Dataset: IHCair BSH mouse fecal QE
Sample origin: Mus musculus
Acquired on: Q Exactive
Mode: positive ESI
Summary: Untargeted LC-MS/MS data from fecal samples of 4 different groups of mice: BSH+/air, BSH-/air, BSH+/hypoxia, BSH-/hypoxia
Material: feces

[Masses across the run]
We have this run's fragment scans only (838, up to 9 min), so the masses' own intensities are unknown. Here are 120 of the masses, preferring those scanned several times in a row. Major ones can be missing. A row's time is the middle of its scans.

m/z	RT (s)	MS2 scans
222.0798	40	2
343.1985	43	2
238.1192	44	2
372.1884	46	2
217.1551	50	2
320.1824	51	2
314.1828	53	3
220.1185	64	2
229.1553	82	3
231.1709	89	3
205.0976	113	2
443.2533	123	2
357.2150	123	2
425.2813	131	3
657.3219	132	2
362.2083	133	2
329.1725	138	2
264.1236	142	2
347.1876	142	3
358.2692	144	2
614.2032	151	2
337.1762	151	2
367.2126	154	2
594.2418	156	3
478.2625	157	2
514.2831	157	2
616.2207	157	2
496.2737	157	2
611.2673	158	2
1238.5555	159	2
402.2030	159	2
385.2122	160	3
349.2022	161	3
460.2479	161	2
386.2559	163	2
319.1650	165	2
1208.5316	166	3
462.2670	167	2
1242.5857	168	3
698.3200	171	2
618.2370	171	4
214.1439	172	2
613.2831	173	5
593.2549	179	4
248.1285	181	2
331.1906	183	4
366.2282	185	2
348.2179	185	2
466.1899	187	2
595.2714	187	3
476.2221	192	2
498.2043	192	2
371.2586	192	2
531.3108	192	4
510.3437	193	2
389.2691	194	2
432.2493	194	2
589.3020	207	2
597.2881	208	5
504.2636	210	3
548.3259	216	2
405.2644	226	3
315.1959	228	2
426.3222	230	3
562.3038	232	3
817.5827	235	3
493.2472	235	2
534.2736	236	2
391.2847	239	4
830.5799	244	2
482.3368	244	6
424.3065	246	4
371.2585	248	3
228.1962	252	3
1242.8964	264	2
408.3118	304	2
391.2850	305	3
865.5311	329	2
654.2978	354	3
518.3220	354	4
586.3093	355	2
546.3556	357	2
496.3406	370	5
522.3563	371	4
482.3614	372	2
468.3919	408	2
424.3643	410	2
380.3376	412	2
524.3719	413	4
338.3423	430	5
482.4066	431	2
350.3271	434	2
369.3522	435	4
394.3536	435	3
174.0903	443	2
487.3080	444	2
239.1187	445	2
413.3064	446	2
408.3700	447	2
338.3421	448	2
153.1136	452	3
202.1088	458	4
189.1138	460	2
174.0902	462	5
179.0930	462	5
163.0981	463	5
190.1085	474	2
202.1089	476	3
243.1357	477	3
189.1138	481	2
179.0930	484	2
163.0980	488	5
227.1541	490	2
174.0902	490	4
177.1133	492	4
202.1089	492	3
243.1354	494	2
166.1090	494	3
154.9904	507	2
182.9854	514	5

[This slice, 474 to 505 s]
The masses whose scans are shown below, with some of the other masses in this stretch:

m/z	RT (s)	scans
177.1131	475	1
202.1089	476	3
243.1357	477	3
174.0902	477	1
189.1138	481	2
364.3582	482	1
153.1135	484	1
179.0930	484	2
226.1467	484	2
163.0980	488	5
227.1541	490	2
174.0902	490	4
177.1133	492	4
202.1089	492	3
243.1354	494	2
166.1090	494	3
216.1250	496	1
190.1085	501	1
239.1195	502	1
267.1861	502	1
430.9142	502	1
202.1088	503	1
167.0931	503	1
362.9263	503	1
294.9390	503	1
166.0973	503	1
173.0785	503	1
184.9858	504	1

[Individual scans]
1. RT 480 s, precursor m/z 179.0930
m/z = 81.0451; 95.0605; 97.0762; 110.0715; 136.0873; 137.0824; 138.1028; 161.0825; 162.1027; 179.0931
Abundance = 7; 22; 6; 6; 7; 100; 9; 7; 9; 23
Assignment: The ion is C8H11N4O+.
Annotated peaks:
- 179.0931 C8H11N4O+ (precursor)
- 161.0825 C8H9N4+ (loss of H2O)
- 137.0824 C6H9N4+ (loss of C2H2O)
- 136.0873 C7H10N3+ (loss of HNCO)
- 110.0715 C5H8N3+ (loss of C3H3NO)
- 97.0762 C5H9N2+ (loss of C3H2N2O)
- 95.0605 C5H7N2+ (loss of C3H4N2O)
- 81.0451 C4H5N2+ (loss of C4H6N2O)

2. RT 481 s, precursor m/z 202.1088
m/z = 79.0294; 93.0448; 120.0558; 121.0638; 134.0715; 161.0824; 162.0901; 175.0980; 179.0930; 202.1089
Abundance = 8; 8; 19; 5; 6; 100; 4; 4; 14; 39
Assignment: The ion is C10H12N5+.
Annotated peaks:
- 202.1089 C10H12N5+ (precursor)
- 175.0980 C9H11N4+ (loss of HCN)
- 161.0824 C8H9N4+ (loss of C2H3N)
- 134.0715 C7H8N3+ (loss of C3H4N2)
- 120.0558 C6H6N3+ (loss of C4H6N2)
- 93.0448 C5H5N2+ (loss of C5H7N3)
- 79.0294 C4H3N2+ (loss of C6H9N3)

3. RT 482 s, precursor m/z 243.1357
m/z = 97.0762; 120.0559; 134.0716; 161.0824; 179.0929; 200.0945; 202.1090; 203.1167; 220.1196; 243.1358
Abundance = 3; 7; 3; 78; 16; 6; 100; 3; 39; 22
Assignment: The ion is C12H15N6+. Another ion of the same compound would help confirm this.
Annotated peaks:
- 243.1358 C12H15N6+ (precursor)
- 202.1090 C10H12N5+ (loss of C2H3N)
- 161.0824 C8H9N4+ (loss of C4H6N2)
- 120.0559 C6H6N3+ (loss of C6H9N3)

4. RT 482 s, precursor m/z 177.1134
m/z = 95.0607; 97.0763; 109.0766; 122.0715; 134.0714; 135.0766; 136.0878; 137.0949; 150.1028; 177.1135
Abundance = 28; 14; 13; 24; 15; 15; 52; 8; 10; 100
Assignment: The ion is C9H13N4+.
Annotated peaks:
- 177.1135 C9H13N4+ (precursor)
- 150.1028 C8H12N3+ (loss of HCN)
- 137.0949 C7H11N3+•
- 136.0878 C7H10N3+ (loss of C2H3N)
- 134.0714 C7H8N3+ (loss of C2H5N)
- 122.0715 C6H8N3+ (loss of C3H5N)
- 109.0766 C6H9N2+ (loss of C3H4N2)
- 97.0763 C5H9N2+ (loss of C4H4N2)
- 95.0607 C5H7N2+ (loss of C4H6N2)

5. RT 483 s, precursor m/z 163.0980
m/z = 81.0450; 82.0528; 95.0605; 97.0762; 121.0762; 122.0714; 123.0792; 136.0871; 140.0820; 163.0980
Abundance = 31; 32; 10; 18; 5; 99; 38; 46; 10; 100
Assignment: The ion is C8H11N4+.
Annotated peaks:
- 163.0980 C8H11N4+ (precursor)
- 136.0871 C7H10N3+ (loss of HCN)
- 123.0792 C6H9N3+•
- 122.0714 C6H8N3+ (loss of C2H3N)
- 121.0762 C7H9N2+ (loss of CH2N2)
- 97.0762 C5H9N2+ (loss of C3H2N2)
- 95.0605 C5H7N2+ (loss of C3H4N2)
- 81.0450 C4H5N2+ (loss of C4H6N2)

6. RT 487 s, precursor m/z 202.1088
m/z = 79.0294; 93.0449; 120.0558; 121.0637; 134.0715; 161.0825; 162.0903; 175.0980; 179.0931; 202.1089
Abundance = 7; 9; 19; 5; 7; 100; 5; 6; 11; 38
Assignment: The ion is C10H12N5+.
Annotated peaks:
- 202.1089 C10H12N5+ (precursor)
- 175.0980 C9H11N4+ (loss of HCN)
- 161.0825 C8H9N4+ (loss of C2H3N)
- 134.0715 C7H8N3+ (loss of C3H4N2)
- 120.0558 C6H6N3+ (loss of C4H6N2)
- 93.0449 C5H5N2+ (loss of C5H7N3)
- 79.0294 C4H3N2+ (loss of C6H9N3)

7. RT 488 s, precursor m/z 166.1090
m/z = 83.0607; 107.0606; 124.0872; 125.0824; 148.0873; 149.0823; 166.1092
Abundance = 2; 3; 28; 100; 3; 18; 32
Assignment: The ion is C7H12N5+.
Annotated peaks:
- 166.1092 C7H12N5+ (precursor)
- 149.0823 C7H9N4+ (loss of NH3)
- 125.0824 C5H9N4+ (loss of C2H3N)
- 124.0872 C6H10N3+ (loss of CH2N2)

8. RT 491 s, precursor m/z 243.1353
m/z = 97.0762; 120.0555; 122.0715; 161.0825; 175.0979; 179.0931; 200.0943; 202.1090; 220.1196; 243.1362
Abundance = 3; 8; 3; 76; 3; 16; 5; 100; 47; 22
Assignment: The ion is C12H15N6+. Another ion of the same compound would help confirm this.
Annotated peaks:
- 243.1362 C12H15N6+ (precursor)
- 202.1090 C10H12N5+ (loss of C2H3N)
- 200.0943 C10H10N5+ (loss of C2H5N)
- 161.0825 C8H9N4+ (loss of C4H6N2)
- 120.0555 C6H6N3+ (loss of C6H9N3)

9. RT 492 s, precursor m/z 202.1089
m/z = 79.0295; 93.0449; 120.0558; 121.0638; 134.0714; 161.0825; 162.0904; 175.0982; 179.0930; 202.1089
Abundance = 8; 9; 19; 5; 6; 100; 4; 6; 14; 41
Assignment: The ion is C10H12N5+.
Annotated peaks:
- 202.1089 C10H12N5+ (precursor)
- 175.0982 C9H11N4+ (loss of HCN)
- 161.0825 C8H9N4+ (loss of C2H3N)
- 134.0714 C7H8N3+ (loss of C3H4N2)
- 120.0558 C6H6N3+ (loss of C4H6N2)
- 93.0449 C5H5N2+ (loss of C5H7N3)
- 79.0295 C4H3N2+ (loss of C6H9N3)

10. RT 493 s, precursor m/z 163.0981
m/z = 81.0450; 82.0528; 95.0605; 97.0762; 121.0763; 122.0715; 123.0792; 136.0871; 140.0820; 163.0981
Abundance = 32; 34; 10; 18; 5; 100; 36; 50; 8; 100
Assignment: The ion is C8H11N4+.
Annotated peaks:
- 163.0981 C8H11N4+ (precursor)
- 136.0871 C7H10N3+ (loss of HCN)
- 123.0792 C6H9N3+•
- 122.0715 C6H8N3+ (loss of C2H3N)
- 121.0763 C7H9N2+ (loss of CH2N2)
- 97.0762 C5H9N2+ (loss of C3H2N2)
- 95.0605 C5H7N2+ (loss of C3H4N2)
- 81.0450 C4H5N2+ (loss of C4H6N2)

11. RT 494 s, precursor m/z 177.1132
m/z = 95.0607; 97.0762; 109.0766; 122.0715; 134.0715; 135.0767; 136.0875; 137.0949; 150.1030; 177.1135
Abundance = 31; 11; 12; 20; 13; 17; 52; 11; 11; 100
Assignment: The ion is C9H13N4+.
Annotated peaks:
- 177.1135 C9H13N4+ (precursor)
- 150.1030 C8H12N3+ (loss of HCN)
- 137.0949 C7H11N3+•
- 136.0875 C7H10N3+ (loss of C2H3N)
- 134.0715 C7H8N3+ (loss of C2H5N)
- 122.0715 C6H8N3+ (loss of C3H5N)
- 109.0766 C6H9N2+ (loss of C3H4N2)
- 97.0762 C5H9N2+ (loss of C4H4N2)
- 95.0607 C5H7N2+ (loss of C4H6N2)

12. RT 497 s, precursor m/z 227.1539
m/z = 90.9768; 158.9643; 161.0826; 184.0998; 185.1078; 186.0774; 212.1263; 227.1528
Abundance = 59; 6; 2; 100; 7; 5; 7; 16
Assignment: [M+H]+ of C15H18N2: N-Isopropyl-N-phenyl-p-phenylenediamine, CC(C)Nc1ccc(Nc2ccccc2)cc1. Class: Organonitrogen compounds.
Possible structures for C15H18N2 [M+H]+ (probability):
- N-Isopropyl-N-phenyl-p-phenylenediamine, CC(C)Nc1ccc(Nc2ccccc2)cc1, p=0.99
- not listed, p=0.01
Annotated peaks:
- 227.1528 C15H19N2+ (precursor)
- 185.1078 C12H13N2+ (loss of C3H6)
- 184.0998 C12H12N2+•

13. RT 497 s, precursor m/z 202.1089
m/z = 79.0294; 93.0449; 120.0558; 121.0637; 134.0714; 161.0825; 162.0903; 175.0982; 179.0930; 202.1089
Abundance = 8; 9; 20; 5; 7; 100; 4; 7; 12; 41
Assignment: The ion is C10H12N5+.
Annotated peaks:
- 202.1089 C10H12N5+ (precursor)
- 175.0982 C9H11N4+ (loss of HCN)
- 161.0825 C8H9N4+ (loss of C2H3N)
- 134.0714 C7H8N3+ (loss of C3H4N2)
- 120.0558 C6H6N3+ (loss of C4H6N2)
- 93.0449 C5H5N2+ (loss of C5H7N3)
- 79.0294 C4H3N2+ (loss of C6H9N3)

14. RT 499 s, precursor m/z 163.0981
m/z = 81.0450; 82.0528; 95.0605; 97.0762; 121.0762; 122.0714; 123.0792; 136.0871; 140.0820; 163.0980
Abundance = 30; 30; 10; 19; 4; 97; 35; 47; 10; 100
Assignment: The ion is C8H11N4+.
Annotated peaks:
- 163.0980 C8H11N4+ (precursor)
- 136.0871 C7H10N3+ (loss of HCN)
- 123.0792 C6H9N3+•
- 122.0714 C6H8N3+ (loss of C2H3N)
- 121.0762 C7H9N2+ (loss of CH2N2)
- 97.0762 C5H9N2+ (loss of C3H2N2)
- 95.0605 C5H7N2+ (loss of C3H4N2)
- 81.0450 C4H5N2+ (loss of C4H6N2)

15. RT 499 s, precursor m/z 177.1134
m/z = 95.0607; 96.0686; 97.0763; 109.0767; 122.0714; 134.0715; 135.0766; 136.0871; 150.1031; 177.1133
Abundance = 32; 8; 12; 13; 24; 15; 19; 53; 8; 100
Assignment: The ion is C9H13N4+.
Annotated peaks:
- 177.1133 C9H13N4+ (precursor)
- 150.1031 C8H12N3+ (loss of HCN)
- 136.0871 C7H10N3+ (loss of C2H3N)
- 134.0715 C7H8N3+ (loss of C2H5N)
- 122.0714 C6H8N3+ (loss of C3H5N)
- 109.0767 C6H9N2+ (loss of C3H4N2)
- 97.0763 C5H9N2+ (loss of C4H4N2)
- 95.0607 C5H7N2+ (loss of C4H6N2)

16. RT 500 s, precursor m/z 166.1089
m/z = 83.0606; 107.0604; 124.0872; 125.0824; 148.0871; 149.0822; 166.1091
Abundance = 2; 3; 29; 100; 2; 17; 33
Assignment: The ion is C7H12N5+.
Annotated peaks:
- 166.1091 C7H12N5+ (precursor)
- 149.0822 C7H9N4+ (loss of NH3)
- 125.0824 C5H9N4+ (loss of C2H3N)
- 124.0872 C6H10N3+ (loss of CH2N2)

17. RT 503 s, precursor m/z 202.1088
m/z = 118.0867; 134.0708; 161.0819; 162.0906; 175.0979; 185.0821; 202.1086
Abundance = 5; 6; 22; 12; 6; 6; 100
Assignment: The ion is C10H12N5+.
Annotated peaks:
- 202.1086 C10H12N5+ (precursor)
- 185.0821 C10H9N4+ (loss of NH3)
- 175.0979 C9H11N4+ (loss of HCN)
- 162.0906 C8H10N4+•
- 161.0819 C8H9N4+ (loss of C2H3N)
- 134.0708 C7H8N3+ (loss of C3H4N2)

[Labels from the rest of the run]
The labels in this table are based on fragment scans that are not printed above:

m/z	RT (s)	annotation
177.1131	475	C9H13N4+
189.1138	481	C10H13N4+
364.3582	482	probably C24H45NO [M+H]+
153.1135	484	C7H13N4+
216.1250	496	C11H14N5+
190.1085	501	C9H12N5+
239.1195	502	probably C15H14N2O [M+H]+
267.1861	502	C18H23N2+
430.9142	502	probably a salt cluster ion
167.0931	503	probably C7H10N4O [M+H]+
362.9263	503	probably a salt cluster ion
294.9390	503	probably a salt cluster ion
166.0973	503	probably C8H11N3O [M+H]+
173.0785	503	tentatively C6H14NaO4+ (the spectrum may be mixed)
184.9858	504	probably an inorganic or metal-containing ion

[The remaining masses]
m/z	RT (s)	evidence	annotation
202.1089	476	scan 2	C10H12N5+
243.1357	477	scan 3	probably C12H15N6+
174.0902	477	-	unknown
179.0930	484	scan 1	C8H11N4O+
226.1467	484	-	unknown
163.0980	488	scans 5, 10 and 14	C8H11N4+
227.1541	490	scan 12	N-Isopropyl-N-phenyl-p-phenylenediamine, C15H18N2 [M+H]+, usually a lab contaminant
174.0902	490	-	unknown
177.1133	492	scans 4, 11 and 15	C9H13N4+
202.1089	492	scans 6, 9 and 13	C10H12N5+
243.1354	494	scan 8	probably C12H15N6+
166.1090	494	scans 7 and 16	C7H12N5+
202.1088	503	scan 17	C10H12N5+